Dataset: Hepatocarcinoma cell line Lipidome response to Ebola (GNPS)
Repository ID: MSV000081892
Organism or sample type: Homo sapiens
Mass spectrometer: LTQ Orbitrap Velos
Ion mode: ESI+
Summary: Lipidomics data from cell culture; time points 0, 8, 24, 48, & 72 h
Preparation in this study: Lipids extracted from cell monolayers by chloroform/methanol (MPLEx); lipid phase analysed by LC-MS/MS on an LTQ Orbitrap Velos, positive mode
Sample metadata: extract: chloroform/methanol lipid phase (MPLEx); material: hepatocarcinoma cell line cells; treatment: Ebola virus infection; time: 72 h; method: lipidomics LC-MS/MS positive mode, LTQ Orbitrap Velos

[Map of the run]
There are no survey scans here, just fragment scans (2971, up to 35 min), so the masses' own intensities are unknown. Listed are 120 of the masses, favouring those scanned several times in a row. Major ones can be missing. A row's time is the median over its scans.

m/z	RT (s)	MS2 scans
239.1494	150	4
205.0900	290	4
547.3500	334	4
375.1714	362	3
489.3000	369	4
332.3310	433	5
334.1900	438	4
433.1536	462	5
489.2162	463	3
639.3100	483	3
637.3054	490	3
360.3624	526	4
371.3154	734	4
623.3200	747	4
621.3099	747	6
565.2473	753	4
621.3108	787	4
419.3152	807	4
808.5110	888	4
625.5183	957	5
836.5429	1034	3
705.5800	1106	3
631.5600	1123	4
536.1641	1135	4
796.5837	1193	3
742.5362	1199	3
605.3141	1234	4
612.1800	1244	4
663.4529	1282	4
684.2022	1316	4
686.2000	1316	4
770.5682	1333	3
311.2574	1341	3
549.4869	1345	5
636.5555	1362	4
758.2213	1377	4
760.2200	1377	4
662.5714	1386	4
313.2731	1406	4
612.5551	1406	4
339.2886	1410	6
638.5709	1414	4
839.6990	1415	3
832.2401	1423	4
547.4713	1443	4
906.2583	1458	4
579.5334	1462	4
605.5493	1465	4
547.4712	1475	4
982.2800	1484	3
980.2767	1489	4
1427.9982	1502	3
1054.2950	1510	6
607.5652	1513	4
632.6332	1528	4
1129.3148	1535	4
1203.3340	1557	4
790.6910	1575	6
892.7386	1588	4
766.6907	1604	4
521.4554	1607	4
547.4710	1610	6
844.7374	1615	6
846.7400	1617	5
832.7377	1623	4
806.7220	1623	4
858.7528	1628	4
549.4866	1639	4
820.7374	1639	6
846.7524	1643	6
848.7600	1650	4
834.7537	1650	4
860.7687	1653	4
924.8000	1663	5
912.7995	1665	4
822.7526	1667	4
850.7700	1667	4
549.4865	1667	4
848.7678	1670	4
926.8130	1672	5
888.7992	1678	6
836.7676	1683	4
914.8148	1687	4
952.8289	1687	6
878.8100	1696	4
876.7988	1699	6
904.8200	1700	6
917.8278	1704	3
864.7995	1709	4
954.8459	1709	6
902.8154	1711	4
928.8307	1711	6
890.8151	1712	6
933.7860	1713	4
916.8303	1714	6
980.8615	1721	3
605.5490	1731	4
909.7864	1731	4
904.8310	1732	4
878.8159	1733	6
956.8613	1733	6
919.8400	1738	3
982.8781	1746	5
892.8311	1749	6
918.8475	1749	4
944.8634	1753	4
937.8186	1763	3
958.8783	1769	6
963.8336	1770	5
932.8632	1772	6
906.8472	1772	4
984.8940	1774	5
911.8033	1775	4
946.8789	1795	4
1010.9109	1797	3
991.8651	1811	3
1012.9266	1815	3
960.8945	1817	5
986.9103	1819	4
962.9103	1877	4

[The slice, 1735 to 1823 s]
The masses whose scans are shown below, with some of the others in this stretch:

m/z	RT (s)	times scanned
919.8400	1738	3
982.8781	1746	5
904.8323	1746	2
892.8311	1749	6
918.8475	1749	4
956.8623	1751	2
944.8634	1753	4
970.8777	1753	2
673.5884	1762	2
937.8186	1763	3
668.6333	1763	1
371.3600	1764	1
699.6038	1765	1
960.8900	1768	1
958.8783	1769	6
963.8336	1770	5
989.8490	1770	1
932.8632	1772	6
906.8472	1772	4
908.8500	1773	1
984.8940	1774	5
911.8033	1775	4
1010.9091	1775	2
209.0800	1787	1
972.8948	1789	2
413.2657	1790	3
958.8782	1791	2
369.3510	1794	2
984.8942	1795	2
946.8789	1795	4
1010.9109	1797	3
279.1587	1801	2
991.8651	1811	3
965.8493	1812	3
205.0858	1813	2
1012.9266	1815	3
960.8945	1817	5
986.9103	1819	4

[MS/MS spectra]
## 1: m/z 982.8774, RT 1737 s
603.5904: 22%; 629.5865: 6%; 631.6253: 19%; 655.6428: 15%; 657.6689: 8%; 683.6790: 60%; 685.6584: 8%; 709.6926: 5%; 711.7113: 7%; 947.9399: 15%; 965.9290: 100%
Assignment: Best ion formula, uncertain: C63H116NO6+.

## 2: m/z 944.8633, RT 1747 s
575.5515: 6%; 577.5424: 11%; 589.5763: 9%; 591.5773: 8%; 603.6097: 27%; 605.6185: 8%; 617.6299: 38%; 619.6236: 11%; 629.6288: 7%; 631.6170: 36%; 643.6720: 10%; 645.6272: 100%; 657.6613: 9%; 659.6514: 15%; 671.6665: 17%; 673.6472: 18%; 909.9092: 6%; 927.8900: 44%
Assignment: Best ion formula, uncertain: C60H114NO6+.

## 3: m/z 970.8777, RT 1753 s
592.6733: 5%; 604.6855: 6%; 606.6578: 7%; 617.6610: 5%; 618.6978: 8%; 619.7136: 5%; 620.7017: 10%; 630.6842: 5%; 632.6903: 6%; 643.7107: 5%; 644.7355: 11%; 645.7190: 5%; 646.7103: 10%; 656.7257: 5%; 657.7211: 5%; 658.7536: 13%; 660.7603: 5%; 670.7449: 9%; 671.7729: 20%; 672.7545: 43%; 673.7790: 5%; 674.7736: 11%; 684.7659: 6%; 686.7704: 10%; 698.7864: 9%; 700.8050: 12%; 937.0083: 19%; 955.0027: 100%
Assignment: Best ion formula, uncertain: C62H116NO6+.

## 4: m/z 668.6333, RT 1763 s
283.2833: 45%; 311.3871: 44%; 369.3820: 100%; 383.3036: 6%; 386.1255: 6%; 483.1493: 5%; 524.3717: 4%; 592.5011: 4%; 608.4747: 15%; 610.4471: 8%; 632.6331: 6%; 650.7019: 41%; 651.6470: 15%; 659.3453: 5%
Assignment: Best ion formula, uncertain: C45H82NO2+. A better scan would help confirm this. Much of the strong signal is not assigned to this ion.

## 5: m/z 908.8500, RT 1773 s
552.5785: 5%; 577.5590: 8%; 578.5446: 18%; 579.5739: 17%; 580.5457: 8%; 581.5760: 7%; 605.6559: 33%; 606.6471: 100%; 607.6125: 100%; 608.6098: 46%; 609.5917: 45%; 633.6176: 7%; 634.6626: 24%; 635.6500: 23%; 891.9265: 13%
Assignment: Best ion formula, uncertain: C57H112NO6+. The selected precursor is its M+2 isotope peak.

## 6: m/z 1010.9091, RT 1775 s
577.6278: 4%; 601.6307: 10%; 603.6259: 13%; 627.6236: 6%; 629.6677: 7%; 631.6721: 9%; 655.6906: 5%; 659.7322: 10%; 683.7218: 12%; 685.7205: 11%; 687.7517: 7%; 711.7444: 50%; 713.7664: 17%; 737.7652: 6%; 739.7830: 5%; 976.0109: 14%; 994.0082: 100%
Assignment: Best ion formula, uncertain: C65H120NO6+. Much of the strong signal is not assigned to this ion.

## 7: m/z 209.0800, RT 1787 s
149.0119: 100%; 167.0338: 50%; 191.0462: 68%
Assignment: Best ion formula, uncertain: C11H13O4+. A better scan would help confirm this. Much of the strong signal is not assigned to this ion.

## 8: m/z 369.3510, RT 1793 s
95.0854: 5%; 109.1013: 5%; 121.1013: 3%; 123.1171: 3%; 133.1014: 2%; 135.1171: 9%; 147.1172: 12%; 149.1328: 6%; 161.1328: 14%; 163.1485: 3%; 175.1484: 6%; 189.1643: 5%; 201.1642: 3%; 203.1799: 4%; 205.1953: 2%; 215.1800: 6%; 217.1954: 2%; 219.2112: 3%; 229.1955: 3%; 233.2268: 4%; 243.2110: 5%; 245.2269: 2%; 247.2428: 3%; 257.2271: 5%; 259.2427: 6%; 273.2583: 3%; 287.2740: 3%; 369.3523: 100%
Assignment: Ion formula C27H45+; adduct and structure open. Estimated probability 1.00.
Fragment ions:
  369.3523 C27H45+ precursor
  287.2740 C21H35+ (C6H10 lost)
  273.2583 C20H33+ (C7H12 lost)
  259.2427 C19H31+
  257.2271 C19H29+
  247.2428 C18H31+
  245.2269 C18H29+
  243.2110 C18H27+
  233.2268 C17H29+
  229.1955 C17H25+
  219.2112 C16H27+
  217.1954 C16H25+
  215.1800 C16H23+
  205.1953 C15H25+
  203.1799 C15H23+
  201.1642 C15H21+
  189.1643 C14H21+
  175.1484 C13H19+
  163.1485 C12H19+
  161.1328 C12H17+
  149.1328 C11H17+
  147.1172 C11H15+
  135.1171 C10H15+
  133.1014 C10H13+
  123.1171 C9H15+
  121.1013 C9H13+
  109.1013 C8H13+
  95.0854 C7H11+

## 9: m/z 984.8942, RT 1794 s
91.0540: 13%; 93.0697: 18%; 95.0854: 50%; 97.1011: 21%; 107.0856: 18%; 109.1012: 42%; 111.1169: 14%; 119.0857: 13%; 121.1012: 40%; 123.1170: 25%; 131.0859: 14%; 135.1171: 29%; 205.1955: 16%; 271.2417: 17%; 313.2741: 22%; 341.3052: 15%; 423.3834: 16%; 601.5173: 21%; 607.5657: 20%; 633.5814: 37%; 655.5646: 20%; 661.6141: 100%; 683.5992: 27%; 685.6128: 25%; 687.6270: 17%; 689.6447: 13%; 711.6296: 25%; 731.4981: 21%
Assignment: triacylglycerol; TG 60:4; C63H114O6; [M+NH4]+.
Fragment ions:
  711.6296 C47H83O4+
  689.6447 C45H85O4+
  687.6270 C45H83O4+
  685.6128 C45H81O4+
  683.5992 C45H79O4+
  661.6141 C43H81O4+
  655.5646 C43H75O4+
  633.5814 C41H77O4+
  607.5657 C39H75O4+
  601.5173 C39H69O4+
  423.3834 C27H51O3+
  341.3052 C21H41O3+
  313.2741 C19H37O3+
  271.2417 C20H31+
  205.1955 C15H25+
  135.1171 C10H15+
  131.0859 C10H11+
  123.1170 C9H15+
  121.1012 C9H13+
  119.0857 C9H11+
  111.1169 C8H15+
  109.1012 C8H13+
  107.0856 C8H11+
  97.1011 C7H13+
  95.0854 C7H11+
  93.0697 C7H9+
  91.0540 C7H7+

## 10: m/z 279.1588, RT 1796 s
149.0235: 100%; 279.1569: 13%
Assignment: Ion C16H23O4+, likely [M+H]+ of C16H22O4; structure open. Estimated probability 0.95.
Fragment ions:
  279.1569 C16H23O4+ precursor
  149.0235 C8H5O3+
Structure candidates for C16H22O4 [M+H]+, most likely first:
  Dibutyl phthalate, CCCCOC(=O)c1ccccc1C(=O)OCCCC, p=29%
  Diisobutyl phthalate, CC(C)COC(=O)c1ccccc1C(=O)OCC(C)C, p=8%
  Octyl hydrogen phthalate, CCCCCCCCOC(=O)c1ccccc1C(=O)O, p=7%
  other, p=56%

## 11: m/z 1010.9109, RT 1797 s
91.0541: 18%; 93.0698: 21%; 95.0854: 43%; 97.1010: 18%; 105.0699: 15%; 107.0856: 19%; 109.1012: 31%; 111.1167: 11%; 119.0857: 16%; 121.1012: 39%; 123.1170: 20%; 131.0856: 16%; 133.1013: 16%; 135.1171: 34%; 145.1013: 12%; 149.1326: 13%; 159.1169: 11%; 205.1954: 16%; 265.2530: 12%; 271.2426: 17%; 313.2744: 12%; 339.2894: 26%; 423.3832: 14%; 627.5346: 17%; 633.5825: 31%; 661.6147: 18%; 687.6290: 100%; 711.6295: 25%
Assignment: [M+NH4]+ of TG 62:5, C65H116O6 (rule-based lipid annotation).
Fragment ions:
  711.6295 C47H83O4+
  687.6290 C45H83O4+
  661.6147 C43H81O4+
  633.5825 C41H77O4+
  627.5346 C41H71O4+
  423.3832 C27H51O3+
  339.2894 C21H39O3+
  313.2744 C19H37O3+
  271.2426 C20H31+
  265.2530 C18H33O+
  205.1954 C15H25+
  159.1169 C12H15+
  149.1326 C11H17+
  145.1013 C11H13+
  135.1171 C10H15+
  133.1013 C10H13+
  131.0856 C10H11+
  123.1170 C9H15+
  121.1012 C9H13+
  119.0857 C9H11+
  111.1167 C8H15+
  109.1012 C8H13+
  107.0856 C8H11+
  105.0699 C8H9+
  97.1010 C7H13+
  95.0854 C7H11+
  93.0698 C7H9+
  91.0541 C7H7+

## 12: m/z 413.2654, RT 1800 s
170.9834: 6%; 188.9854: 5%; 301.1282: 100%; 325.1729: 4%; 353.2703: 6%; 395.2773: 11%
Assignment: Best ion formula, uncertain: C24H38NaO4+. A better scan would help confirm this. Much of the strong signal is not assigned to this ion.

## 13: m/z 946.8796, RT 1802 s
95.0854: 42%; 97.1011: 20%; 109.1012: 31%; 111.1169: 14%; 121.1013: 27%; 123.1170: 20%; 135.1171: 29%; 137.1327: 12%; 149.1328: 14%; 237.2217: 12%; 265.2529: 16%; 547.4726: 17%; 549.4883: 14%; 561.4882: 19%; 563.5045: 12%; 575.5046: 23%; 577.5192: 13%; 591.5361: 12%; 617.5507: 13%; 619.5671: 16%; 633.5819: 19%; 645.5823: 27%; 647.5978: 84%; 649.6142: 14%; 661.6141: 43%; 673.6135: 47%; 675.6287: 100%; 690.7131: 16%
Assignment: triacylglycerol; TG 57:2; C60H112O6; [M+NH4]+.
Fragment ions:
  690.7131 C46H92NO2+
  675.6287 C44H83O4+
  673.6135 C44H81O4+
  661.6141 C43H81O4+
  649.6142 C42H81O4+
  647.5978 C42H79O4+
  645.5823 C42H77O4+
  633.5819 C41H77O4+
  619.5671 C40H75O4+
  617.5507 C40H73O4+
  591.5361 C38H71O4+
  577.5192 C37H69O4+
  575.5046 C37H67O4+
  563.5045 C36H67O4+
  561.4882 C36H65O4+
  549.4883 C35H65O4+
  547.4726 C35H63O4+
  265.2529 C18H33O+
  237.2217 C16H29O+
  149.1328 C11H17+
  137.1327 C10H17+
  135.1171 C10H15+
  123.1170 C9H15+
  121.1013 C9H13+
  111.1169 C8H15+
  109.1012 C8H13+
  97.1011 C7H13+
  95.0854 C7H11+

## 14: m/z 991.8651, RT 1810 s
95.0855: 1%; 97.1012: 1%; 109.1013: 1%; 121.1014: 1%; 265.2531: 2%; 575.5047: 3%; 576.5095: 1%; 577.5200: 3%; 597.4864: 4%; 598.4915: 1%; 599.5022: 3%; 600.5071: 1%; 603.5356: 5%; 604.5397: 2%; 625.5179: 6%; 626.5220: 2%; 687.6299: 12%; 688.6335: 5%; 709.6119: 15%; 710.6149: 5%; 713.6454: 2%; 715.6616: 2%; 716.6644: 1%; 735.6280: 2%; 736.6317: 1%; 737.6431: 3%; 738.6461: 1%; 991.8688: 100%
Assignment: Best ion formula, uncertain: C63H116NaO6+.
Fragment ions:
  991.8688 C63H116NaO6+ precursor
  735.6280 C47H84NaO4+
  715.6616 C47H87O4+
  713.6454 C47H85O4+
  687.6299 C45H83O4+
  603.5356 C39H71O4+
  577.5200 C37H69O4+
  575.5047 C37H67O4+
  265.2531 C18H33O+
  121.1014 C9H13+
  109.1013 C8H13+
  97.1012 C7H13+
  95.0855 C7H11+

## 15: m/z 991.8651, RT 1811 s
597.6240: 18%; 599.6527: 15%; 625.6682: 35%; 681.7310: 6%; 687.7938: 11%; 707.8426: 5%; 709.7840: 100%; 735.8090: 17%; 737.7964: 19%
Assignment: Ion formula C63H116NaO6+; adduct and structure open. A better scan would help confirm this.

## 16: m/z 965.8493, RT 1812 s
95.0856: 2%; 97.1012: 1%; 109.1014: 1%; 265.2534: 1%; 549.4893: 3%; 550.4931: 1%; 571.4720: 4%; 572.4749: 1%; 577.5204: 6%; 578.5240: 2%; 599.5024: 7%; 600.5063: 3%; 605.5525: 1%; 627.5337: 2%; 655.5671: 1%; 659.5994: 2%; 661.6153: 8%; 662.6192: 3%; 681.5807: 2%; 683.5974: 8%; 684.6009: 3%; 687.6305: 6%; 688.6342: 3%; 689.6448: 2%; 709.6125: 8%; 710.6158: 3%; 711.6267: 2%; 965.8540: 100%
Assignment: Best ion formula, uncertain: C61H114NaO6+.
Fragment ions:
  965.8540 C61H114NaO6+ precursor
  709.6125 C45H82NaO4+
  687.6305 C45H83O4+
  681.5807 C43H78NaO4+
  661.6153 C43H81O4+
  659.5994 C43H79O4+
  655.5671 C43H75O4+
  605.5525 C39H73O4+
  577.5204 C37H69O4+
  549.4893 C35H65O4+
  265.2534 C18H33O+
  109.1014 C8H13+
  97.1012 C7H13+
  95.0856 C7H11+

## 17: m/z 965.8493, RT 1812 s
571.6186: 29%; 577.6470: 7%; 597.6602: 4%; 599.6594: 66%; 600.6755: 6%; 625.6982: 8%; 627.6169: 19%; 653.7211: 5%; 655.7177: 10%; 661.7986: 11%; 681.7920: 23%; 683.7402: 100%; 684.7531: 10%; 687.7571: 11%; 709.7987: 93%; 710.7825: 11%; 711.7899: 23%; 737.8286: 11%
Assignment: Ion formula C61H114NaO6+; adduct and structure open. A better scan would help confirm this.

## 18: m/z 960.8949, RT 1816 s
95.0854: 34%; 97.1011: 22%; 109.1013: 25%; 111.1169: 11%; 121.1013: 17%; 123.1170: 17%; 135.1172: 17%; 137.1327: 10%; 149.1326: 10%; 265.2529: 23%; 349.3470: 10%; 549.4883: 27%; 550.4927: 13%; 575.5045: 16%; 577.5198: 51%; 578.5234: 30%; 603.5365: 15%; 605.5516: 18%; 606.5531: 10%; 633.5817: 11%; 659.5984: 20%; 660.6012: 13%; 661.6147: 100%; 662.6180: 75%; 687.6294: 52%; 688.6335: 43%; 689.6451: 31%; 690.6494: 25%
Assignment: triacylglycerol; TG 58:2; C61H114O6; [M+NH4]+.
Fragment ions:
  689.6451 C45H85O4+
  687.6294 C45H83O4+
  661.6147 C43H81O4+
  659.5984 C43H79O4+
  633.5817 C41H77O4+
  605.5516 C39H73O4+
  603.5365 C39H71O4+
  577.5198 C37H69O4+
  575.5045 C37H67O4+
  549.4883 C35H65O4+
  349.3470 C24H45O+
  265.2529 C18H33O+
  149.1326 C11H17+
  137.1327 C10H17+
  135.1172 C10H15+
  123.1170 C9H15+
  121.1013 C9H13+
  111.1169 C8H15+
  109.1013 C8H13+
  97.1011 C7H13+
  95.0854 C7H11+

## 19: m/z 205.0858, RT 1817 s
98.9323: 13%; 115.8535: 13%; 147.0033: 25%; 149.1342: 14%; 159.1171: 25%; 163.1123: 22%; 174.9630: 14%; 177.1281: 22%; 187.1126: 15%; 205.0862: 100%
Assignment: Best ion formula, uncertain: C12H13O3+. A better scan would help confirm this.

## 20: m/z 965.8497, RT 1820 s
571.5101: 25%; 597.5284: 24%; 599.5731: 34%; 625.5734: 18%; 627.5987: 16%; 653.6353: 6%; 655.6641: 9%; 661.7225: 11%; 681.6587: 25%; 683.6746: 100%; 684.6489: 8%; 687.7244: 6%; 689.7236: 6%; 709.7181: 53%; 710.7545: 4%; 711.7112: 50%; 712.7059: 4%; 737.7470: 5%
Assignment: Appears at about the same time as scan 18, and the two masses fit one molecule, C61H114O6, as [M+NH4]+ there and [M+Na]+ here. That would make the ion C61H114NaO6+.

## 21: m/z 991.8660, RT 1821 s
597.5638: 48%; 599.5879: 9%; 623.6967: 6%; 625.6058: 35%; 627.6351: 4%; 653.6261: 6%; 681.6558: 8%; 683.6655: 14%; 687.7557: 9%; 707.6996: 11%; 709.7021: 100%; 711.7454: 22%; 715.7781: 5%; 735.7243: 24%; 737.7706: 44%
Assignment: Ion formula C63H116NaO6+; adduct and structure open. A better scan would help confirm this.

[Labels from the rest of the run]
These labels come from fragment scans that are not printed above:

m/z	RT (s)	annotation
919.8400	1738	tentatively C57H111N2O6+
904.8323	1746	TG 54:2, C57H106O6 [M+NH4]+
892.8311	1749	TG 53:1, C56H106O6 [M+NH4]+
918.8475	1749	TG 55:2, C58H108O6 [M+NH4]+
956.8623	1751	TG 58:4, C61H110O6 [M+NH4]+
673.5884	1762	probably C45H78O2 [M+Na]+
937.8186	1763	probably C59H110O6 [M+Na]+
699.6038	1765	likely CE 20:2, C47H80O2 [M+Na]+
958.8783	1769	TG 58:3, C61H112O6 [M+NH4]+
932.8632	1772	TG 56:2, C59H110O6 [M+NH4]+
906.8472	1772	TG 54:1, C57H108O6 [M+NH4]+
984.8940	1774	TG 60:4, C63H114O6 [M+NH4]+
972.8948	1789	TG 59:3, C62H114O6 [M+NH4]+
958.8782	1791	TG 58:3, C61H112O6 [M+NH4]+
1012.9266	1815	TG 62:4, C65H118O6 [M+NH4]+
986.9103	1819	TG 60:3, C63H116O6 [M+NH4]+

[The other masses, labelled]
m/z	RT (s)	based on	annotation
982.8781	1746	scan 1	tentatively C63H116NO6+
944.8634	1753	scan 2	tentatively C60H114NO6+
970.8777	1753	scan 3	tentatively C62H116NO6+
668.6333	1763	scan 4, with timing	probably [M+NH4]+ of the molecule that gives 673.5884 (C45H78O2)
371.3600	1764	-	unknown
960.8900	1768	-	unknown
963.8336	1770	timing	probably [M+Na]+ of the molecule that gives 958.8783 (TG 58:3)
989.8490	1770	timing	probably [M+Na]+ of the molecule that gives 984.8940 (TG 60:4)
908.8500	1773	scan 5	perhaps an isotope peak of C57H112NO6+
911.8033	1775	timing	probably [M+Na]+ of the molecule that gives 906.8472 (TG 54:1)
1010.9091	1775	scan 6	tentatively C65H120NO6+ (the spectrum may be mixed)
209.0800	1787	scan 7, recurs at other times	tentatively C11H13O4+ (the spectrum may be mixed) (perhaps background, or a peak's tail)
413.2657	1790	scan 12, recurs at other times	tentatively C24H38NaO4+ (the spectrum may be mixed) (perhaps background, or a peak's tail)
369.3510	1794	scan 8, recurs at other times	C27H45+ (perhaps background, or a peak's tail)
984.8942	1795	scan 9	TG 60:4, C63H114O6 [M+NH4]+
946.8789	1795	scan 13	TG 57:2, C60H112O6 [M+NH4]+
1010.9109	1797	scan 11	TG 62:5, C65H116O6 [M+NH4]+
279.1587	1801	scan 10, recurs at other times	probably C16H22O4 [M+H]+ (perhaps background, or a peak's tail)
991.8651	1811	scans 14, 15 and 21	tentatively C63H116NaO6+
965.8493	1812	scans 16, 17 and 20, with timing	probably [M+Na]+ of the molecule that gives 960.8945 (TG 58:2)
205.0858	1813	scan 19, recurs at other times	tentatively C12H13O3+ (perhaps background, or a peak's tail)
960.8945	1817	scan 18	TG 58:2, C61H114O6 [M+NH4]+

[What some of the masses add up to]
- At 1762 s, 2 masses probably come from one molecule, C45H78O2: 673.5884 [M+Na]+ and 668.6333 [M+NH4]+.
- At 1769 s, 2 masses probably come from one molecule, TG 58:3 (C61H112O6): 958.8783 [M+NH4]+ and 963.8336 [M+Na]+.
- At 1772 s, 2 masses probably come from one molecule, TG 54:1 (C57H108O6): 906.8472 [M+NH4]+ and 911.8033 [M+Na]+.
- At 1774 s, 2 masses probably come from one molecule, TG 60:4 (C63H114O6): 984.8940 [M+NH4]+ and 989.8490 [M+Na]+.
- At 1817 s, 2 masses probably come from one molecule, TG 58:2 (C61H114O6): 960.8945 [M+NH4]+ and 965.8493 [M+Na]+.